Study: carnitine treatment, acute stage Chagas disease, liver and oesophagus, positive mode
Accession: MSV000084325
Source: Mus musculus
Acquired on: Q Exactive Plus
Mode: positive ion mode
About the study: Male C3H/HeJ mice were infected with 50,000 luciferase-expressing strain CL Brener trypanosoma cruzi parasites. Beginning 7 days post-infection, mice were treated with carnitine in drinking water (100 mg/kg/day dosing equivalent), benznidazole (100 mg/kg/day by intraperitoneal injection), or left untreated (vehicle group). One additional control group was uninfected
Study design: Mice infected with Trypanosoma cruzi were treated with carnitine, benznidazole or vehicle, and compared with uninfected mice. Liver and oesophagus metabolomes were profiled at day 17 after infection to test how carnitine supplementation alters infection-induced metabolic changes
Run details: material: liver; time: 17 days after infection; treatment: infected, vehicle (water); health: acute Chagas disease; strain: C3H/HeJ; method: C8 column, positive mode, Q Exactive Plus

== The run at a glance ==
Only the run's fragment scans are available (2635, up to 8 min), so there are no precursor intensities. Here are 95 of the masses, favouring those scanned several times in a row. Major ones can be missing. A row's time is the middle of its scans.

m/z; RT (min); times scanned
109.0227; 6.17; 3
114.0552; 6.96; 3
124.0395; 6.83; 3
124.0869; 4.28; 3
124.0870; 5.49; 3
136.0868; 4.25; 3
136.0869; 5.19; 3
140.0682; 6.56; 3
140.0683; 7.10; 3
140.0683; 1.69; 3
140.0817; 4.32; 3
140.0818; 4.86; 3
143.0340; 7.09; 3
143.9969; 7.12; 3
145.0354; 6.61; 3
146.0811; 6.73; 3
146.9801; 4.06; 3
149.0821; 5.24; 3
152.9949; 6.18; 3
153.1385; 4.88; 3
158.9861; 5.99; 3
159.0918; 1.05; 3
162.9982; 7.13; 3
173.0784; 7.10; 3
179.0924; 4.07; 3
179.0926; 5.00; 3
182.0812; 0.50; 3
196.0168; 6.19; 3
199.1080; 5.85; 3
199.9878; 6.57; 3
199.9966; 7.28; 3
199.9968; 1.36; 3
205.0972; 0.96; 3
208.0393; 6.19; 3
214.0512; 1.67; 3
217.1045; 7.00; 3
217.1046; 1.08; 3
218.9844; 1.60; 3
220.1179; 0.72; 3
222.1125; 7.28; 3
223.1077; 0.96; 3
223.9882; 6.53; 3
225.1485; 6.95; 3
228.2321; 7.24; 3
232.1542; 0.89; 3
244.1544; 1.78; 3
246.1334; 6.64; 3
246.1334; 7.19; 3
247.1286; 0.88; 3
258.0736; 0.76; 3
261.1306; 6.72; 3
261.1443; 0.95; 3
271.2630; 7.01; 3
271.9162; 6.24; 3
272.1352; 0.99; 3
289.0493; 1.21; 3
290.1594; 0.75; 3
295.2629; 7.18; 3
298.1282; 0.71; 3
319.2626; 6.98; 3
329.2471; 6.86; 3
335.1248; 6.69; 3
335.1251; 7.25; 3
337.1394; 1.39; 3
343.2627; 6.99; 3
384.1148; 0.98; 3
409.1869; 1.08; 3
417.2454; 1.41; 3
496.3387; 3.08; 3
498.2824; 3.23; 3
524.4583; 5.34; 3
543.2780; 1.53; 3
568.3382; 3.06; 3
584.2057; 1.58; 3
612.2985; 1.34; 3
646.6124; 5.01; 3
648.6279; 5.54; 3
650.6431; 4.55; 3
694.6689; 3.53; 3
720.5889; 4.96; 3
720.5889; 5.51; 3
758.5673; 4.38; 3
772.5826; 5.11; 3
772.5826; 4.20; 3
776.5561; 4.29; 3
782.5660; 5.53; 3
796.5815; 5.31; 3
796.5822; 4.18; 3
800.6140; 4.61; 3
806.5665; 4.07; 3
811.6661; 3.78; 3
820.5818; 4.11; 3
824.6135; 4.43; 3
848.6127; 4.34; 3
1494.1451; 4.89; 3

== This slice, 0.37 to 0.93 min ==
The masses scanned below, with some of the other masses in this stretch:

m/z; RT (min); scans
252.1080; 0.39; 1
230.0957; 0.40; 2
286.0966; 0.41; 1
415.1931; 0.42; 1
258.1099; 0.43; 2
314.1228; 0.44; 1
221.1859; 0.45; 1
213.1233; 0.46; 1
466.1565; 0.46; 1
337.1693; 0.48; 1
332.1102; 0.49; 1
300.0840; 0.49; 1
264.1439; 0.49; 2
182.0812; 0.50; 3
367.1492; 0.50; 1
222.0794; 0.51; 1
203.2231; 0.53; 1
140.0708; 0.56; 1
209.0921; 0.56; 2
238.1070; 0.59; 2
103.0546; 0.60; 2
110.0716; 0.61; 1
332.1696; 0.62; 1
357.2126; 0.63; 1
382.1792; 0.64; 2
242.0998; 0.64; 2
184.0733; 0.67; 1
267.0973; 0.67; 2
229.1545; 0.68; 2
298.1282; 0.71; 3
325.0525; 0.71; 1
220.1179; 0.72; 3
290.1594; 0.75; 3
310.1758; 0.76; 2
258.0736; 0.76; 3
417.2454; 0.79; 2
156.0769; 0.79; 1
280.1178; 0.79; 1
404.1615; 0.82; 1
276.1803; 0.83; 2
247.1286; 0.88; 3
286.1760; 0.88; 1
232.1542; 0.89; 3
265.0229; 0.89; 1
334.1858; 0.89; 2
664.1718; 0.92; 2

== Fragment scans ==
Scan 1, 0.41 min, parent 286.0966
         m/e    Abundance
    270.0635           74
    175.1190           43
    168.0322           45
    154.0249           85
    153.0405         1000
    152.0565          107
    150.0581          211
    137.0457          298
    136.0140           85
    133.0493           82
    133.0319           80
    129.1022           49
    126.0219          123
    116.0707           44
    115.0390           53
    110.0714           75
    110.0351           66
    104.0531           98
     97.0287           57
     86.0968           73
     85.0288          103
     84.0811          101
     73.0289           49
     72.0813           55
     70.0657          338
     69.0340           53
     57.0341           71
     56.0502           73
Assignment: Fragments with one fitting formula: 115.0390 C5H7O3+, 86.0968 C5H12N+, 85.0288 C4H5O2+, 84.0811 C5H10N+, 72.0813 C4H10N+, 70.0657 C4H8N+, 69.0340 C4H5O+, 57.0341 C3H5O+, 56.0502 C3H6N+. Often a marker: 70.0657 (proline immonium); isomers are possible.

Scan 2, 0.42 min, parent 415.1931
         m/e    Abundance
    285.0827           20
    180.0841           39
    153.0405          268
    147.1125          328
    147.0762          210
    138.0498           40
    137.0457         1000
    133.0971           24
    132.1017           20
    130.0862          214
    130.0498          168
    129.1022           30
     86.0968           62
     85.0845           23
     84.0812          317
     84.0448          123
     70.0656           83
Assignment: Fragments with one fitting formula: 147.1125 C6H15N2O2+, 147.0762 C5H11N2O3+, 130.0498 C5H8NO3+, 86.0968 C5H12N+, 84.0812 C5H10N+, 84.0448 C4H6NO+, 70.0656 C4H8N+. Often a marker: 84.0812 (lysine or pipecolate immonium); isomers are possible. Tentative formulas, best first: C16H27N6O7+, score 0.08.

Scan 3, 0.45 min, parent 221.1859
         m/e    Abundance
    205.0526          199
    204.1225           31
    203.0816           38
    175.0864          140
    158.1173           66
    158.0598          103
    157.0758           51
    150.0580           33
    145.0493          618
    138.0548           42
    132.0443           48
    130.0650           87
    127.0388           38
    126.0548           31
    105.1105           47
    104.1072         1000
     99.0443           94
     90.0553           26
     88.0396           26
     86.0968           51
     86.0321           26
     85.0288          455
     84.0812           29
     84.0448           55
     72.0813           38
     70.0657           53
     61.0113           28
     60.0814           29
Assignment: Fragments with one fitting formula: 104.1072 C5H14NO+, 86.0968 C5H12N+. Often a marker: 104.1072 (choline); isomers are possible.

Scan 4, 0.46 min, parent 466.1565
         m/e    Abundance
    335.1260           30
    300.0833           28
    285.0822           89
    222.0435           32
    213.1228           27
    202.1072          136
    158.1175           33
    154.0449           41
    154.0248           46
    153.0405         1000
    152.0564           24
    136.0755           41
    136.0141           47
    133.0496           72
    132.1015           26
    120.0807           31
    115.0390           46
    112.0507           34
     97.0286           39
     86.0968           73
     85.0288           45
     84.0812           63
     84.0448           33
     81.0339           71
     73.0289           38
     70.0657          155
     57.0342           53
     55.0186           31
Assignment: Fragments with one fitting formula: 86.0968 C5H12N+, 84.0812 C5H10N+, 81.0339 C5H5O+, 70.0657 C4H8N+, 57.0342 C3H5O+. Often a marker: 70.0657 (proline immonium); isomers are possible.

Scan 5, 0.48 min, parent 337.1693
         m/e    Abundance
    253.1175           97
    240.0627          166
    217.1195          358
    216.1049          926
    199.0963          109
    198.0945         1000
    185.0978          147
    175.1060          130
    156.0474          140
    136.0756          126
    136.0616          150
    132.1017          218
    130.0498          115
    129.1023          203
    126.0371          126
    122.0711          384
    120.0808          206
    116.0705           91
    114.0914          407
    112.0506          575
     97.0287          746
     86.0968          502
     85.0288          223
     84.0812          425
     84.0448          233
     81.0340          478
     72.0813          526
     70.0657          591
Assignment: Fragments with one fitting formula: 130.0498 C5H8NO3+, 122.0711 C6H8N3+, 120.0808 C8H10N+, 116.0705 C5H10NO2+, 86.0968 C5H12N+, 85.0288 C4H5O2+, 84.0812 C5H10N+, 84.0448 C4H6NO+, 81.0340 C5H5O+, 72.0813 C4H10N+, 70.0657 C4H8N+. Often a marker: 120.0808 (phenylalanine immonium), 86.0968 (leucine or isoleucine immonium), 84.0812 (lysine or pipecolate immonium); isomers are possible. Tentative formulas, best first: C16H25N4O2S+, score 0.09.

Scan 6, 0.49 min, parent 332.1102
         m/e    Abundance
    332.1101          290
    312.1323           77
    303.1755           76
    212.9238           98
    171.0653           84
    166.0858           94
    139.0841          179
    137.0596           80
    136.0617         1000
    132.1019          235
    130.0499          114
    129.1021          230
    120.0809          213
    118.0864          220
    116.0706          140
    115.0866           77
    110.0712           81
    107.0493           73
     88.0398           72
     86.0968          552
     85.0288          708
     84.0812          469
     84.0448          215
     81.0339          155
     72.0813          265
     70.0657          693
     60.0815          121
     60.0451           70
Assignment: Fragments with one fitting formula: 130.0499 C5H8NO3+, 120.0809 C8H10N+, 118.0864 C5H12NO2+, 116.0706 C5H10NO2+, 115.0866 C5H11N2O+, 110.0712 C5H8N3+, 88.0398 C3H6NO2+, 86.0968 C5H12N+, 85.0288 C4H5O2+, 84.0812 C5H10N+, 84.0448 C4H6NO+, 81.0339 C5H5O+, 72.0813 C4H10N+, 70.0657 C4H8N+, 60.0815 C3H10N+, 60.0451 C2H6NO+. Often a marker: 120.0809 (phenylalanine immonium), 86.0968 (leucine or isoleucine immonium), 85.0288 (the acylcarnitine marker); isomers are possible.

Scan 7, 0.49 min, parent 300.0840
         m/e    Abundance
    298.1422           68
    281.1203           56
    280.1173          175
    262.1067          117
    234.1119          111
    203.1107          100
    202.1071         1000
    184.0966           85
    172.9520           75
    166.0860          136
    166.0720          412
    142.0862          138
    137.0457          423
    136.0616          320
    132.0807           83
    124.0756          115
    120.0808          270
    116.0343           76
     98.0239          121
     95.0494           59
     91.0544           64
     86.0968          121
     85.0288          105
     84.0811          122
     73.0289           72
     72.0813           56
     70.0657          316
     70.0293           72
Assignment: [M+H]+ of C9H18NO8P, probably Phosphopantothenic acid, CC(C)(COP(=O)(O)O)C(O)C(=O)NCCC(=O)O. (p = 0.72).
Structure candidates for C9H18NO8P [M+H]+, most likely first:
Phosphopantothenic acid, CC(C)(COP(=O)(O)O)C(O)C(=O)NCCC(=O)O, p=0.72
CC(C)(CO)C(O)C(=O)NCCC(=O)OP(=O)(O)O, p=0.04
none of these, p=0.24
Fragment ions:
70.0293 C3H4NO+
70.0657 C4H8N+
72.0813 C4H10N+
73.0289 C3H5O2+
84.0811 C5H10N+
85.0288 C4H5O2+
86.0968 C5H12N+
91.0544 C7H7+
95.0494 C6H7O+
98.0239 C4H4NO2+
116.0343 C4H6NO3+ (*C(=O)NCCC(=O)O)
120.0808 C8H10N+
124.0756 C7H10NO+
132.0807 C9H10N+
136.0616 C4H10NO4+
137.0457 C4H9O5+
142.0862 C7H12NO2+
166.0720 C5H12NO5+
202.1071 C9H16NO4+ (*CC(C)(C)C(O)C(=O)NCCC(=O)O)

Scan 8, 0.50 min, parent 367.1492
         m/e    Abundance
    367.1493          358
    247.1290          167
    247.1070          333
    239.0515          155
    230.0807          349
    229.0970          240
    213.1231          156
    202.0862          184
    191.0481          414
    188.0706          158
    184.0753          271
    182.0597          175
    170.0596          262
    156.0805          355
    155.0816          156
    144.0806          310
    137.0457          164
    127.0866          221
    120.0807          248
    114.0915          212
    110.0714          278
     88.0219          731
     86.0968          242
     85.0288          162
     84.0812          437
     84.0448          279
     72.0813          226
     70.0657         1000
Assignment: Tentative composition C17H23N2O7+. A better scan would help confirm this. (p = 0.80).
Fragment ions:
70.0657 C4H8N+
72.0813 C4H10N+
84.0448 C4H6NO+
84.0812 C5H10N+
85.0288 C4H5O2+
86.0968 C5H12N+
114.0915 C6H12NO+
120.0807 C8H10N+
127.0866 C6H11N2O+
144.0806 C10H10N+
155.0816 C7H11N2O2+
156.0805 C11H10N+
170.0596 C11H8NO+
182.0597 C12H8NO+
184.0753 C12H10NO+
188.0706 C11H10NO2+
202.0862 C12H12NO2+
213.1231 C10H17N2O3+
229.0970 C13H13N2O2+
230.0807 C13H12NO3+
247.1070 C13H15N2O3+
247.1290 C10H19N2O5+
367.1493 precursor

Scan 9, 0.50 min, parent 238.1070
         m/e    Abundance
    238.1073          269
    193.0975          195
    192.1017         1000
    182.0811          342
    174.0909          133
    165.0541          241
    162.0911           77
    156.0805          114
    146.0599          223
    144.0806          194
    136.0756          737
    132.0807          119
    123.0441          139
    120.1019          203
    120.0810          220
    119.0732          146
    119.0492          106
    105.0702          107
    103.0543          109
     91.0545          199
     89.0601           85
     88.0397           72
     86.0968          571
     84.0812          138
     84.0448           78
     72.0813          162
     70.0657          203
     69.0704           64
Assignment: [M+H]+ of C12H15NO4; best candidate, uncertain: 3-(4-hydroxyphenyl)-2-(propanoylamino)propanoic acid, CCC(=O)NC(Cc1ccc(O)cc1)C(=O)O. (p = 0.54).
Structure candidates for C12H15NO4 [M+H]+, most likely first:
3-(4-hydroxyphenyl)-2-(propanoylamino)propanoic acid, CCC(=O)NC(Cc1ccc(O)cc1)C(=O)O, p=0.54
none of these, p=0.46
Fragment ions:
69.0704 C5H9+
70.0657 C4H8N+
72.0813 C4H10N+
84.0448 C4H6NO+
84.0812 C5H10N+
86.0968 C5H12N+
88.0397 C3H6NO2+
89.0601 C4H9O2+
91.0545 C7H7+
103.0543 C8H7+
105.0702 C8H9+
119.0492 C8H7O+
119.0732 C8H9N+•
120.0810 C8H10N+
123.0441 C7H7O2+
132.0807 C9H10N+
136.0756 C8H10NO+
144.0806 C10H10N+ (C2H6O4 lost)
146.0599 C9H8NO+ (C3H8O3 lost)
156.0805 C11H10N+
162.0911 C10H12NO+ (C2H4O3 lost)
165.0541 C9H9O3+ (C3H7NO lost)
174.0909 C11H12NO+ (CH2O2 + H2O lost)
182.0811 C9H12NO3+ (C3H4O lost)
192.1017 C11H14NO2+ (CH2O2 lost)
238.1073 precursor

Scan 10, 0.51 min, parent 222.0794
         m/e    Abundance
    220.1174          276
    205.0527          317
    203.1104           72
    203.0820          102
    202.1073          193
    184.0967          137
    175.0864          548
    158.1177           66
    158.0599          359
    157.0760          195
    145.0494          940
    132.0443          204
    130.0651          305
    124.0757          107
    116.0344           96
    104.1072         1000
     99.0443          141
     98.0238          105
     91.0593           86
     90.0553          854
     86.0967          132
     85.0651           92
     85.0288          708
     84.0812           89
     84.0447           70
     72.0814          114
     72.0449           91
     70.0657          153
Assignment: Tentative composition C8H16NO4S+. The call may need more than this one scan. (p = 0.82).
Fragment ions:
85.0288 C4H5O2+
85.0651 C5H9O+
99.0443 C5H7O2+
145.0494 C6H9O4+ (C2H7NS lost)
158.1177 C8H16NO2+ (O2S lost)
205.0527 C8H13O4S+ (NH3 lost)

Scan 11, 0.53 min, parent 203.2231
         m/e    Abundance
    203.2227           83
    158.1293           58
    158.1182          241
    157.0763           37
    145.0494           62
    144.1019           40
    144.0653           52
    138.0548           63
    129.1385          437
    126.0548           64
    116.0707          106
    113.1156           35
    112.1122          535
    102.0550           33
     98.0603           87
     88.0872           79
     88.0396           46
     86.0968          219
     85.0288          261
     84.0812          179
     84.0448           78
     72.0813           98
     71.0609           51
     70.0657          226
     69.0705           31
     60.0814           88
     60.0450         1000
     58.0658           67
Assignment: Tentative composition C10H27N4+. Much of the strong signal is not assigned to this ion.

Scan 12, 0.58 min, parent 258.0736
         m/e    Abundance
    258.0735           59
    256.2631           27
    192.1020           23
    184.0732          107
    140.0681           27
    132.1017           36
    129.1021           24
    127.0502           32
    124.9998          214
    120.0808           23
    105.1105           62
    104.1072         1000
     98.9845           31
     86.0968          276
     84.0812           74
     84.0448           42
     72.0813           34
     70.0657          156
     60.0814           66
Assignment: Tentative composition C12H13NNaO4+. Another ion of the same compound would help confirm this.

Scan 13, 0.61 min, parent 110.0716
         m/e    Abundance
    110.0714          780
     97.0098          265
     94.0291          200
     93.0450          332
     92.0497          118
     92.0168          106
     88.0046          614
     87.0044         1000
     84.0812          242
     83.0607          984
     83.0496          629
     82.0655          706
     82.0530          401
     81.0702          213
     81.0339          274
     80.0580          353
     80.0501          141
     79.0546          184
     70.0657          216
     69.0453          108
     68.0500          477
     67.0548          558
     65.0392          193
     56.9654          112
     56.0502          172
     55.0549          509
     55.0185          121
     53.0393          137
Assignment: C5H8N3+; most likely C5H7N3 as [M+H]+. No structure assigned.

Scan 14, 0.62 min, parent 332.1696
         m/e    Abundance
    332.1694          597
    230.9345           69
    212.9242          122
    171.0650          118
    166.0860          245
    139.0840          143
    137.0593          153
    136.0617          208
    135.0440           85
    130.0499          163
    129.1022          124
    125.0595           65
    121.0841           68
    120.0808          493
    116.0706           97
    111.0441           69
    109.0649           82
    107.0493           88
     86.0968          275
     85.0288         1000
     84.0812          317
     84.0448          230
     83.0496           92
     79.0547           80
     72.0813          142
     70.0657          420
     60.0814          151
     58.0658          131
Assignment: Tentatively the lipid CAR 8:2;O3 (C15H25NO7, [M+H]+). (p = 0.54).
Fragment ions:
58.0658 C3H8N+
60.0814 C3H10N+
70.0657 C4H8N+
72.0813 C4H10N+
79.0547 C6H7+
83.0496 C5H7O+
84.0448 C4H6NO+
84.0812 C5H10N+
85.0288 C4H5O2+
86.0968 C5H12N+
107.0493 C7H7O+
109.0649 C7H9O+
111.0441 C6H7O2+
116.0706 C5H10NO2+
120.0808 C8H10N+
125.0595 C7H9O2+
130.0499 C5H8NO3+
135.0440 C8H7O2+
136.0617 C4H10NO4+
137.0593 C8H9O2+
166.0860 C9H12NO2+
171.0650 C8H11O4+
332.1694 precursor

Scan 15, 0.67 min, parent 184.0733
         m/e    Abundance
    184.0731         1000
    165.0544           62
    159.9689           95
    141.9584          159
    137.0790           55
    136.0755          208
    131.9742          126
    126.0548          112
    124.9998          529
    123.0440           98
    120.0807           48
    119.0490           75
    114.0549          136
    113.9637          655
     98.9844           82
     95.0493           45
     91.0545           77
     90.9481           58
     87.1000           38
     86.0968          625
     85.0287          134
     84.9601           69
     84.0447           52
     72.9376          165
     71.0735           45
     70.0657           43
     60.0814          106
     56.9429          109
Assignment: Ion formula C5H15NO4P+; adduct and structure open.

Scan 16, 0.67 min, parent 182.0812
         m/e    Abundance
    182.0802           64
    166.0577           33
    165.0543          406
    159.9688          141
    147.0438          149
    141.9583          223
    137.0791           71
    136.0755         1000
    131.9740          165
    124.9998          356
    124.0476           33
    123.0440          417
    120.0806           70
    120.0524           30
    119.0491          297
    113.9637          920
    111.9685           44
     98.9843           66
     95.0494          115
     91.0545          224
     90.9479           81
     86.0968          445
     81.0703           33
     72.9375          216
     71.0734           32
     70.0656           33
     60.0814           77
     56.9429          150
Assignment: [M+H]+ of C9H11NO3, probably Tyrosine, NC(Cc1ccc(O)cc1)C(=O)O.

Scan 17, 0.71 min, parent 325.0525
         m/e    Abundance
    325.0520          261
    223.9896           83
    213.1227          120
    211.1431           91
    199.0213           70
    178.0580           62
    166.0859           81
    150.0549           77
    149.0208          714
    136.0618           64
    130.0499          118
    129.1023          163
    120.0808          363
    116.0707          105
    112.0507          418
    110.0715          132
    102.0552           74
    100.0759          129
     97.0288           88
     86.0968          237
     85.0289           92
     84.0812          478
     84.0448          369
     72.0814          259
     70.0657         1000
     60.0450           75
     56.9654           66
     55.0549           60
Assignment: Losses from the precursor: C6H8O6 to 149.0208. Fragments with one fitting formula: 130.0499 C5H8NO3+, 120.0808 C8H10N+, 116.0707 C5H10NO2+, 102.0552 C4H8NO2+, 86.0968 C5H12N+, 85.0289 C4H5O2+, 84.0812 C5H10N+, 84.0448 C4H6NO+, 72.0814 C4H10N+, 70.0657 C4H8N+, 60.0450 C2H6NO+, 55.0549 C4H7+. Often a marker: 120.0808 (phenylalanine immonium), 86.0968 (leucine or isoleucine immonium), 84.0812 (lysine or pipecolate immonium); isomers are possible.

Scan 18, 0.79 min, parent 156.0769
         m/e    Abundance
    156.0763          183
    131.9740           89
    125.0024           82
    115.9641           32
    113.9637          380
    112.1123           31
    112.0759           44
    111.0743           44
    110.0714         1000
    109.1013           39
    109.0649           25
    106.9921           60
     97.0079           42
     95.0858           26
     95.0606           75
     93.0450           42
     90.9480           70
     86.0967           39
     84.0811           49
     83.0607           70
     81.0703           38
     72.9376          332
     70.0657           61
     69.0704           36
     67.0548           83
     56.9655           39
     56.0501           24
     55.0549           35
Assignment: [M+H]+ of C6H9N3O2; best candidate, uncertain: histidine, NC(Cc1c[nH]cn1)C(=O)O. (p = 0.62).
Structure candidates for C6H9N3O2 [M+H]+, most likely first:
histidine, NC(Cc1c[nH]cn1)C(=O)O, p=0.62
none of these, p=0.38
Fragment ions:
67.0548 C5H7+ (CH3N3O2 lost)
70.0657 C4H8N+ (C2H2N2O2 lost)
83.0607 C4H7N2+ (C2H3NO2 lost)
84.0811 C5H10N+ (CN2O2 lost)
93.0450 C5H5N2+ (CH5NO2 lost)
95.0606 C5H7N2+ (CH3NO2 lost)
110.0714 C5H8N3+ (CH2O2 lost)
156.0763 precursor

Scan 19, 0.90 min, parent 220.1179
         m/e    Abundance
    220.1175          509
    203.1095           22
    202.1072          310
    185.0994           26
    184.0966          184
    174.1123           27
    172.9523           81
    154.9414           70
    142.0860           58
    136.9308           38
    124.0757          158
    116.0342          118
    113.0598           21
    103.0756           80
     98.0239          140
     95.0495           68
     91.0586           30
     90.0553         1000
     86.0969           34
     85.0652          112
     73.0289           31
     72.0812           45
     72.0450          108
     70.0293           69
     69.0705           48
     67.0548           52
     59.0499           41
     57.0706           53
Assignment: [M+H]+ of pantothenic acid (C9H17NO5); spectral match. CC(C)(CO)C(O)C(=O)NCCC(=O)O.
Fragment ions:
57.0706 C4H9+
59.0499 C3H7O+
67.0548 C5H7+
69.0705 C5H9+
70.0293 C3H4NO+
72.0450 C3H6NO+
73.0289 C3H5O2+
85.0652 C5H9O+
86.0969 C5H12N+
90.0553 C3H8NO2+
95.0495 C6H7O+
98.0239 C4H4NO2+
103.0756 C5H11O2+ (*C(O)C(C)(C)CO)
113.0598 C6H9O2+
116.0342 C4H6NO3+ (*C(=O)NCCC(=O)O)
124.0757 C7H10NO+
142.0860 C7H12NO2+ (C2H6O3 lost)
174.1123 C8H16NO3+ (CH2O2 lost)
184.0966 C9H14NO3+ (2 H2O lost)
202.1072 C9H16NO4+ (H2O lost)
220.1175 precursor

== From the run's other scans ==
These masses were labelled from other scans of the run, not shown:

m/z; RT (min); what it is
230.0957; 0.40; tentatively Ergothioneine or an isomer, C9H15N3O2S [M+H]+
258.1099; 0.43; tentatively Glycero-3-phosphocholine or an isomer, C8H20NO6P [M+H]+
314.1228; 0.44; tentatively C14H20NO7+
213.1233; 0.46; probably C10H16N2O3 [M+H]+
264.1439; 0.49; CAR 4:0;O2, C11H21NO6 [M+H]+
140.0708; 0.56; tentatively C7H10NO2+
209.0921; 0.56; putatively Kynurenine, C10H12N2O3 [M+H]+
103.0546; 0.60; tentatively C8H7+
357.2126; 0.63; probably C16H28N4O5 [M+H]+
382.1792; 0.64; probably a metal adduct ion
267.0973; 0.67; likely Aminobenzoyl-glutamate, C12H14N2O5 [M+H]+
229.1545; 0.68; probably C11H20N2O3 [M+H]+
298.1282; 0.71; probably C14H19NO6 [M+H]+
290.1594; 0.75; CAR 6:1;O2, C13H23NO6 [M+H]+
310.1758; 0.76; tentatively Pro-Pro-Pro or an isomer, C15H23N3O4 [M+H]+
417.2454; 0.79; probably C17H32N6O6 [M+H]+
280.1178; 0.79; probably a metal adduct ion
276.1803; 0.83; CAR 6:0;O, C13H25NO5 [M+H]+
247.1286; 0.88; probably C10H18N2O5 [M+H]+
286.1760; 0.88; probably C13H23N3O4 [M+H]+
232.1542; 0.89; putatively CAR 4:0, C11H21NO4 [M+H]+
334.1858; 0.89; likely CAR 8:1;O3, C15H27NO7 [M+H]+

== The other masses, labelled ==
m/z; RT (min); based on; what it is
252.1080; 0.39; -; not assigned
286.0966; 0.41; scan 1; not assigned
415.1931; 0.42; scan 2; not assigned
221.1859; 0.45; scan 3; not assigned
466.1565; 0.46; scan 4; not assigned
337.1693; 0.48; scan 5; not assigned
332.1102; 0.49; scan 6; not assigned
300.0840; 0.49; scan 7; likely Phosphopantothenic acid, C9H18NO8P [M+H]+
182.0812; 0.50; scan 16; likely Tyrosine, C9H11NO3 [M+H]+
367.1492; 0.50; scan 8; tentatively C17H23N2O7+
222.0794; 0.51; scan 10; tentatively C8H16NO4S+
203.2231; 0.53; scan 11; tentatively C10H27N4+ (the spectrum may be mixed)
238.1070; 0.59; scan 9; tentatively 3-(4-hydroxyphenyl)-2-(propanoylamino)propanoic acid, C12H15NO4 [M+H]+
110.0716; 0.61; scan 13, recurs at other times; probably C5H7N3 [M+H]+ (perhaps background, or a peak's tail)
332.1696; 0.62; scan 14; tentatively CAR 8:2;O3, C15H25NO7 [M+H]+
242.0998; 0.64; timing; probably [M+Na]+ of the molecule that gives 220.1179 (putatively pantothenic acid)
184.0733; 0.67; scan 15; probably C5H15NO4P+
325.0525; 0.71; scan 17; not assigned
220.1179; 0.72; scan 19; putatively pantothenic acid, C9H17NO5 [M+H]+
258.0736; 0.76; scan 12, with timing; tentatively C12H13NNaO4+, though it may just be [M+K]+ of the molecule that gives 220.1179 (putatively pantothenic acid)
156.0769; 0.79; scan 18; tentatively histidine, C6H9N3O2 [M+H]+
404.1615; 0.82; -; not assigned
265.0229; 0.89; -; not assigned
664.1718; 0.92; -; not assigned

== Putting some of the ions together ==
- At 0.72 min, 2 masses probably come from one molecule, putatively pantothenic acid (C9H17NO5): 220.1179 [M+H]+ and 242.0998 [M+Na]+.